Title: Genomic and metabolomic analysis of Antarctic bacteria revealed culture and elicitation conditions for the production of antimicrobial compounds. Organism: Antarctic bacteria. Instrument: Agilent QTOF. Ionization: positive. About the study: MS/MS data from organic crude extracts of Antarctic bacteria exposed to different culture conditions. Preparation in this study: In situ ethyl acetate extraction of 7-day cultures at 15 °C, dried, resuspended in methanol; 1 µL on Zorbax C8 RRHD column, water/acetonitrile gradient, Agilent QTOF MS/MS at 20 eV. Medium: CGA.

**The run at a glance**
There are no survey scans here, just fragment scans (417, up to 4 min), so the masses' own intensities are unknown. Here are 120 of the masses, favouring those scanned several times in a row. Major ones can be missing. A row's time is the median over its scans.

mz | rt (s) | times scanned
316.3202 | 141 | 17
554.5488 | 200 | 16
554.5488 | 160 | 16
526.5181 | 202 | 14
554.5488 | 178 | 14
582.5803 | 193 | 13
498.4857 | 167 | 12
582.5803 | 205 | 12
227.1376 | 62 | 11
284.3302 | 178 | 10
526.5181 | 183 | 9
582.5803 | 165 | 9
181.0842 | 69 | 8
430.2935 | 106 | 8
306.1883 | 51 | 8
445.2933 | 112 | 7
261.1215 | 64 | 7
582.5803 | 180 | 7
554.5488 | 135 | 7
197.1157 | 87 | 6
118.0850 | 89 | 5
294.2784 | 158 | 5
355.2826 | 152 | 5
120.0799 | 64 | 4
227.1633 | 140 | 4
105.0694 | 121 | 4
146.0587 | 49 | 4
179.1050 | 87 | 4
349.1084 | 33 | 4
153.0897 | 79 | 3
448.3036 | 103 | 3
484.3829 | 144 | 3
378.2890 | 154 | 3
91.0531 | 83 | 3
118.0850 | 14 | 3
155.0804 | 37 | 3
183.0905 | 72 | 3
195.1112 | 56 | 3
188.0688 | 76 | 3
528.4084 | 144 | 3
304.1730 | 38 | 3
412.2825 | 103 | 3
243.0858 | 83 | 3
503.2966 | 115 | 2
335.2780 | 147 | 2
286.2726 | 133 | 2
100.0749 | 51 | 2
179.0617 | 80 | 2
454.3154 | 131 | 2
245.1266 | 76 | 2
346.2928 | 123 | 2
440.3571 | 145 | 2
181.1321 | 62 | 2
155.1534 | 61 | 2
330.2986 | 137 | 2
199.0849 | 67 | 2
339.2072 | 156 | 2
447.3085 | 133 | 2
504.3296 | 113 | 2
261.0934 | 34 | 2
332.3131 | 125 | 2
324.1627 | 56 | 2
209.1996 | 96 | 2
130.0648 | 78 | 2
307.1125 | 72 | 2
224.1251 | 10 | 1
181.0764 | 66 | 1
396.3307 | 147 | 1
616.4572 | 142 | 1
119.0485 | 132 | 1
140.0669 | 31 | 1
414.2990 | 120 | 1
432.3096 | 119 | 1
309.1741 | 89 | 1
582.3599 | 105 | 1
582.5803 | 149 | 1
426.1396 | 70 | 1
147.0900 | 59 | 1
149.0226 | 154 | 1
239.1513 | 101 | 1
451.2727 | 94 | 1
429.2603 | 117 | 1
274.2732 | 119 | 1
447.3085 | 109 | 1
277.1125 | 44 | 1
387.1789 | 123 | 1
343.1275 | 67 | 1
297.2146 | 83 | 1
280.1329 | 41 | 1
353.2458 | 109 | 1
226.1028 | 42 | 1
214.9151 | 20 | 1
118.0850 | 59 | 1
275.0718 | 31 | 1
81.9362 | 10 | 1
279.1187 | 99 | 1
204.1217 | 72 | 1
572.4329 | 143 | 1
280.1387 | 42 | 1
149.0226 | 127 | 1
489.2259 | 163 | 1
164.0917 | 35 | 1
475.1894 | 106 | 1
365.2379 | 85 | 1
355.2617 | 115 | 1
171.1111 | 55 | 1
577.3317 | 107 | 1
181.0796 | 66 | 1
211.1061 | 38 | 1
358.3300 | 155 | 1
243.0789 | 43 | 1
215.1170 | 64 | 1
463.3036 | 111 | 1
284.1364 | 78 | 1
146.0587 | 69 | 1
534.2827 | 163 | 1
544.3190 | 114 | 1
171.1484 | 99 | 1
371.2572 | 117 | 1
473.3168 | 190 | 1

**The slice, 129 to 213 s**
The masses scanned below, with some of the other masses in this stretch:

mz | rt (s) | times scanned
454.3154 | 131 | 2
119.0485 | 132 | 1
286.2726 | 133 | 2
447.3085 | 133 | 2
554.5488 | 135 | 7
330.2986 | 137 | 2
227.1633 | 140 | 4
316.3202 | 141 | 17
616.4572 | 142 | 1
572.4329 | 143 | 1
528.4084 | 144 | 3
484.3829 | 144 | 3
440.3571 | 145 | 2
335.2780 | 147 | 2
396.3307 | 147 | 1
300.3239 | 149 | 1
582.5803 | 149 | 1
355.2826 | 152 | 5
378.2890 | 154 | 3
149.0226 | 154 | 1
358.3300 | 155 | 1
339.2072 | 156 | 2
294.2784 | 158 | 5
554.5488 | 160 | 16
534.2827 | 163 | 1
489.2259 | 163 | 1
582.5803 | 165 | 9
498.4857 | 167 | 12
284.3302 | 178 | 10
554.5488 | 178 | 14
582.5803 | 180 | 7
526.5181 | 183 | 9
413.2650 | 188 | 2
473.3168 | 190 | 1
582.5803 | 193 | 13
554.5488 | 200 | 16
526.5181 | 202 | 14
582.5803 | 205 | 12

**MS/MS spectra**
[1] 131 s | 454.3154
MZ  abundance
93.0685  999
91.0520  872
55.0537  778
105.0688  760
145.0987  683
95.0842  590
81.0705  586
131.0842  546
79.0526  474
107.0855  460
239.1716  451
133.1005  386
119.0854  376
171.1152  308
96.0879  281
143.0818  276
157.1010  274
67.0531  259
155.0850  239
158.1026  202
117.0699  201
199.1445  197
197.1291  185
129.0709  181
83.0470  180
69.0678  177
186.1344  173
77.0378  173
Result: Ion formula probably C25H44NO6+. (p = 0.67).
Peak formulas, by exact mass:
- 171.1152 C13H15+
- 157.1010 C12H13+
- 155.0850 C12H11+
- 133.1005 C10H13+
- 131.0842 C10H11+
- 129.0709 C10H9+
- 119.0854 C9H11+
- 117.0699 C9H9+
- 107.0855 C8H11+
- 105.0688 C8H9+
- 95.0842 C7H11+
- 93.0685 C7H9+
- 81.0705 C6H9+
- 79.0526 C6H7+
- 77.0378 C6H5+
- 67.0531 C5H7+
- 55.0537 C4H7+

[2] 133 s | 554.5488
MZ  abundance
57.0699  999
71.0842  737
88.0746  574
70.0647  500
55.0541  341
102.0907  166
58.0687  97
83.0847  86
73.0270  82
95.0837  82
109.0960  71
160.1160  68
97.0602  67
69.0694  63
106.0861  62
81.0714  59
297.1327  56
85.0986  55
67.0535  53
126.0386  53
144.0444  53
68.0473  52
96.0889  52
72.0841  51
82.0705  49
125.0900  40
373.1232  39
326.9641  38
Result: Ion formula probably C35H72NO3+. (p = 0.88).
Peak formulas, by exact mass:
- 95.0837 C7H11+
- 83.0847 C6H11+
- 73.0270 C3H5O2+
- 71.0842 C5H11+
- 69.0694 C5H9+
- 67.0535 C5H7+
- 57.0699 C4H9+
- 55.0541 C4H7+

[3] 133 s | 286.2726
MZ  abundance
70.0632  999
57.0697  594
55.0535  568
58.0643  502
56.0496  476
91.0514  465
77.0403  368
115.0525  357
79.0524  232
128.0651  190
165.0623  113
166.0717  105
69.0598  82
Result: C17H36NO2+; most likely C17H35NO2 as [M+H]+. No structure assigned. Much of the strong signal is not assigned to this ion.

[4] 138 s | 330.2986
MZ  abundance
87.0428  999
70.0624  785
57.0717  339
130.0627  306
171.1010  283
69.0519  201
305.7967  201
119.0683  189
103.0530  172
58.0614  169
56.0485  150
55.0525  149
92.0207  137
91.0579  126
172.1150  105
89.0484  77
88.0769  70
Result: Ion formula probably C19H40NO3+. (p = 0.85).
Peak formulas, by exact mass:
- 171.1010 C9H15O3+
- 119.0683 C5H11O3+
- 103.0530 C8H7+
- 88.0769 C4H10NO+
- 87.0428 C4H7O2+
- 56.0485 C3H6N+
- 55.0525 C4H7+

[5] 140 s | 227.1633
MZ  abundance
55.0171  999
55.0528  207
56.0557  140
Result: C13H23O3+; most likely C13H22O3 as [M+H]+. No structure assigned. (p = 0.76).
Peak formulas, by exact mass:
- 55.0528 C4H7+
- 55.0171 C3H3O+

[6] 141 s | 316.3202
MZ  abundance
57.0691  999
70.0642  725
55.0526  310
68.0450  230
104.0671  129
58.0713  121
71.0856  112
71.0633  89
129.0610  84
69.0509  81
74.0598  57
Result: [M+H]+ of C19H41NO2; a weak lead is 2-[2-hydroxyethyl(pentadecyl)amino]ethanol, CCCCCCCCCCCCCCCN(CCO)CCO or something close to it. (p = 0.54). Likely class: Organonitrogen compounds.
Peak formulas, by exact mass:
- 74.0598 C3H8NO+
- 71.0856 C5H11+
- 70.0642 C4H8N+
- 57.0691 C4H9+
- 55.0526 C4H7+

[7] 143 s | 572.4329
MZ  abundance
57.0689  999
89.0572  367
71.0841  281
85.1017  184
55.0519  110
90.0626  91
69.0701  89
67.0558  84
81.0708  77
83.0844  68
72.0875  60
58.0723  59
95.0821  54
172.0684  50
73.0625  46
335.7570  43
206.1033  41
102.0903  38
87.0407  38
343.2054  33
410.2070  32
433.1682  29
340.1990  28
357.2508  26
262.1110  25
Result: Ion formula probably C28H62NO10+. A better scan would help confirm this. (p = 0.73).
Peak formulas, by exact mass:
- 206.1033 C8H16NO5+
- 85.1017 C6H13+
- 83.0844 C6H11+
- 81.0708 C6H9+
- 71.0841 C5H11+
- 69.0701 C5H9+
- 57.0689 C4H9+
Ranked candidates for C28H58O10 [M+NH4]+:
- CCCCCCCCCCOCCOCCOCCOCCOCCOCCOCCOCCOCCO 0.30
- other 0.70

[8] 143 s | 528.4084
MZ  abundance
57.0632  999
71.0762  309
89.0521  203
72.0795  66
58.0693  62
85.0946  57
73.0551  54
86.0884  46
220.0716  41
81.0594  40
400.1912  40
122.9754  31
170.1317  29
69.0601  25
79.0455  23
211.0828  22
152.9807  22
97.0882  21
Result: Ion formula probably C26H58NO9+. A better scan would help confirm this. Much of the strong signal is not assigned to this ion.

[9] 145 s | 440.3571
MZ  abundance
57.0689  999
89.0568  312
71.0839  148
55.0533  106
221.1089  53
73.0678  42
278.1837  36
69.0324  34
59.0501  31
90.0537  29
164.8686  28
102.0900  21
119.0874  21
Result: C22H50NO7+; most likely C22H46O7 as [M+NH4]+. No structure assigned. (p = 0.83). Likely class: Organooxygen compounds.
Peak formulas, by exact mass:
- 71.0839 C5H11+
- 57.0689 C4H9+
- 55.0533 C4H7+
Ranked candidates for C22H46O7 [M+NH4]+:
- CCCCCCCCCCOCCOCCOCCOCCOCCOCCO 0.50
- other 0.50

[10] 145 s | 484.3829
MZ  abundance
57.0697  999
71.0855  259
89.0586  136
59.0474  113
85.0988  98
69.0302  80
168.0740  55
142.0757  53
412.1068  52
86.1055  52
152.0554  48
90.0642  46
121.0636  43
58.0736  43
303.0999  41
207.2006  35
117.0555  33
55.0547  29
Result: C24H54NO8+; most likely C24H50O8 as [M+NH4]+. No structure assigned. (p = 0.88). Likely class: Organooxygen compounds.
Peak formulas, by exact mass:
- 152.0554 C4H10NO5+
- 121.0636 C8H9O+
- 89.0586 C4H9O2+
- 71.0855 C5H11+
- 59.0474 C3H7O+
- 57.0697 C4H9+
Ranked candidates for C24H50O8 [M+NH4]+:
- CCCCCCCCCCOCCOCCOCCOCCOCCOCCOCCO 0.50
- CC(C)CCCCCCCOCCOCCOCCOCCOCCOCCOCCO 0.05
- CCCCCCCCOCCOCCOCCOCCOCCOCCOCCOCC 0.04
- other 0.41

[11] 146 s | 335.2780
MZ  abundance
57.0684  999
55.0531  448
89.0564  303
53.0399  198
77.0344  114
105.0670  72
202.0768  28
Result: Ion formula probably C18H39O5+. (p = 0.72).
Peak formulas, by exact mass:
- 57.0684 C4H9+
- 55.0531 C4H7+
- 53.0399 C4H5+
Ranked candidates for C18H38O5 [M+H]+:
- 2-[2-[2-(2-decoxyethoxy)ethoxy]ethoxy]ethanol, CCCCCCCCCCOCCOCCOCCOCCO 0.25
- 2-[2-[2-[2-(8-methylnonoxy)ethoxy]ethoxy]ethoxy]ethanol, CC(C)CCCCCCCOCCOCCOCCOCCO 0.04
- 2-[2-[2-[2-(3-methylnonoxy)ethoxy]ethoxy]ethoxy]ethanol, CCCCCCC(C)CCOCCOCCOCCOCCO 0.03
- other 0.68

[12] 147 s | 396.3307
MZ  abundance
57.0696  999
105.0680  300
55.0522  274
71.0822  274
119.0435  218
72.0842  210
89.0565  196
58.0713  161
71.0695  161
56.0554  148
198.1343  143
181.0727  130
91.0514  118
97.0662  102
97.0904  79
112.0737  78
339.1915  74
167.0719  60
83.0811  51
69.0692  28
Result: Ion formula probably C20H46NO6+. A better scan would help confirm this. Much of the strong signal is not assigned to this ion.

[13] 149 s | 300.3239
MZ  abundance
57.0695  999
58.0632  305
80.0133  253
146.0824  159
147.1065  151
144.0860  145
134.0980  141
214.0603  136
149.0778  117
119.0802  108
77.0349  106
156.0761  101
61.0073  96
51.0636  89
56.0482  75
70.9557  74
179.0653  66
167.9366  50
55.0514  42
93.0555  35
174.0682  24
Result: Ion formula probably C19H42NO+. A better scan would help confirm this. Much of the strong signal is not assigned to this ion.

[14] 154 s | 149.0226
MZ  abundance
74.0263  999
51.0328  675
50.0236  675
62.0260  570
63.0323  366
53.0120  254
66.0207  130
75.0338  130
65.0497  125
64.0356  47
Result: Ion formula probably C8H5O3+. Much of the strong signal is not assigned to this ion.

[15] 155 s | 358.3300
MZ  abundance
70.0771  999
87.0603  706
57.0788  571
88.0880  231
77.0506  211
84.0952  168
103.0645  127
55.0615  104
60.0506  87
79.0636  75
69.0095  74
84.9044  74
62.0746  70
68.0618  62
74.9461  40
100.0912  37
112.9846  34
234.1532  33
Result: Ion formula probably C21H44NO3+. A better scan would help confirm this. Much of the strong signal is not assigned to this ion.

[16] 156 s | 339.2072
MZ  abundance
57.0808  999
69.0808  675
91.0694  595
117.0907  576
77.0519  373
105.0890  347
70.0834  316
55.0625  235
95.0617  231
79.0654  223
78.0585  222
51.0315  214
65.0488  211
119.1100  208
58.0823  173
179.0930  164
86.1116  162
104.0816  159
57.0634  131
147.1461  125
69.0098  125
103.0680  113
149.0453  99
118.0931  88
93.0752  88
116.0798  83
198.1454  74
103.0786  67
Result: Ion formula probably C21H27N2O2+. A better scan would help confirm this. Much of the strong signal is not assigned to this ion.

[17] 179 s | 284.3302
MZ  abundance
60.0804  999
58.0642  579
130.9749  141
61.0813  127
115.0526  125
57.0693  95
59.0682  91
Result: Likely cetrimonium, CCCCCCCCCCCCCCCC[N+](C)(C)C or a close isomer (C19H42N, [M]+). (p = 0.87). Likely class: Organonitrogen compounds.
Peak formulas, by exact mass:
- 60.0804 C3H10N+
- 58.0642 C3H8N+
- 57.0693 C4H9+

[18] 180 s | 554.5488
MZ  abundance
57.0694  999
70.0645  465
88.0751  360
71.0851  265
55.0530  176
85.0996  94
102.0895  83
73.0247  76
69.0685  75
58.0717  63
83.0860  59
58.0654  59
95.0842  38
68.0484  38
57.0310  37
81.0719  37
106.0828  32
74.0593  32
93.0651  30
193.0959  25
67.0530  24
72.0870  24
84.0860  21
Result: Ion formula probably C35H72NO3+. (p = 0.88).
Peak formulas, by exact mass:
- 85.0996 C6H13+
- 83.0860 C6H11+
- 71.0851 C5H11+
- 69.0685 C5H9+
- 57.0694 C4H9+
- 55.0530 C4H7+

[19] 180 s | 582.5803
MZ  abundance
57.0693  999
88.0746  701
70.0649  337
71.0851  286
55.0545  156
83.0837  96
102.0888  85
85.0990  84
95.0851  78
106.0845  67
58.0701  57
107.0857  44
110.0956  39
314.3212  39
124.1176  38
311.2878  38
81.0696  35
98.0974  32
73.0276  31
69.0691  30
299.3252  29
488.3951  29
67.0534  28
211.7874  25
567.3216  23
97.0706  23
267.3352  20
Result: Ranked ion formulas (unconfirmed): C37H76NO3+, score 0.81. If right, neutral C37H75NO3, [M+H]+. If C37H76NO3+: peaks explained: 107.0857 C8H11+, 106.0845 C4H12NO2+, 95.0851 C7H11+, 88.0746 C4H10NO+, 83.0837 C6H11+, 71.0851 C5H11+, 70.0649 C4H8N+, 57.0693 C4H9+, 55.0545 C4H7+.

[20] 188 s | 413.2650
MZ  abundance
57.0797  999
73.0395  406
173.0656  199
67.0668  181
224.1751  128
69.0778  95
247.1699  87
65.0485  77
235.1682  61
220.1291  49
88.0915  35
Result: Ion formula probably C24H38NaO4+. A better scan would help confirm this. Much of the strong signal is not assigned to this ion.

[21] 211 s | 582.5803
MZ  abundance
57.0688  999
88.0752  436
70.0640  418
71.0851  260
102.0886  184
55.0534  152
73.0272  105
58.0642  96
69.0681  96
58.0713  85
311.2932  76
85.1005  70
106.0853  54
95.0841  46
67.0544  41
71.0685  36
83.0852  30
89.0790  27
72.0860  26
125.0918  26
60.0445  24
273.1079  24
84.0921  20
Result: Ranked ion formulas (unconfirmed): C37H76NO3+, score 0.81. If right, neutral C37H75NO3, [M+H]+. If C37H76NO3+: fragment formulas: 311.2932 C20H39O2+, 106.0853 C4H12NO2+, 95.0841 C7H11+, 88.0752 C4H10NO+, 85.1005 C6H13+, 73.0272 C3H5O2+, 71.0851 C5H11+, 70.0640 C4H8N+, 69.0681 C5H9+, 67.0544 C5H7+, 58.0642 C3H8N+, 57.0688 C4H9+, 55.0534 C4H7+.

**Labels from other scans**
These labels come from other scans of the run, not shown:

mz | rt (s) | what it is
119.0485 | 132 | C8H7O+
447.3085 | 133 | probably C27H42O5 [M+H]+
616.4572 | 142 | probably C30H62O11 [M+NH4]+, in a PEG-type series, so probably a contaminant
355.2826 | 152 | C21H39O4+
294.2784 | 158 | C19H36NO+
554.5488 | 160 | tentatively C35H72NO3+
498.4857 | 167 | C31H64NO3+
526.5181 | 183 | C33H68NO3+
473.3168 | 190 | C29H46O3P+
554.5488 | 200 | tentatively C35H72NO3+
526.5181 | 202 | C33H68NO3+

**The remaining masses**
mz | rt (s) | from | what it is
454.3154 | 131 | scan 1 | tentatively C25H44NO6+
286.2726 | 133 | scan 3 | probably C17H35NO2 [M+H]+ (the spectrum may be mixed)
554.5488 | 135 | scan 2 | tentatively C35H72NO3+
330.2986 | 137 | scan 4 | tentatively C19H40NO3+
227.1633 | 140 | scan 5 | probably C13H22O3 [M+H]+
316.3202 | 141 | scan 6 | tentatively 2-[2-hydroxyethyl(pentadecyl)amino]ethanol or an isomer, C19H41NO2 [M+H]+, usually a lab contaminant
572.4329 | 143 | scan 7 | tentatively C28H62NO10+, in a PEG-type series, so probably a contaminant
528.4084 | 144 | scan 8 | tentatively C26H58NO9+ (the spectrum may be mixed), in a PEG-type series, so probably a contaminant
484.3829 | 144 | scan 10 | probably C24H50O8 [M+NH4]+, in a PEG-type series, so probably a contaminant
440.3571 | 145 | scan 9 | probably C22H46O7 [M+NH4]+, in a PEG-type series, so probably a contaminant
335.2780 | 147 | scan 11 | tentatively C18H39O5+
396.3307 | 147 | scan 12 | tentatively C20H46NO6+ (the spectrum may be mixed), in a PEG-type series, so probably a contaminant
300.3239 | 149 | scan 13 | tentatively C19H42NO+ (the spectrum may be mixed)
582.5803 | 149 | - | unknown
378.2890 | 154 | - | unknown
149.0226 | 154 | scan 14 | tentatively C8H5O3+ (the spectrum may be mixed)
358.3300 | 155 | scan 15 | tentatively C21H44NO3+ (the spectrum may be mixed)
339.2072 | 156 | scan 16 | tentatively C21H27N2O2+ (the spectrum may be mixed)
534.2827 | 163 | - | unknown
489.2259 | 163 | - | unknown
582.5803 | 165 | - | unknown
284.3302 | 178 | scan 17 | likely cetrimonium or an isomer, C19H42N [M]+, usually a lab contaminant
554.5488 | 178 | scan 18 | tentatively C35H72NO3+
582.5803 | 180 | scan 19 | unknown
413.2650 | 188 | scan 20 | tentatively C24H38NaO4+ (the spectrum may be mixed)
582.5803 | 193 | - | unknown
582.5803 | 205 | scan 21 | unknown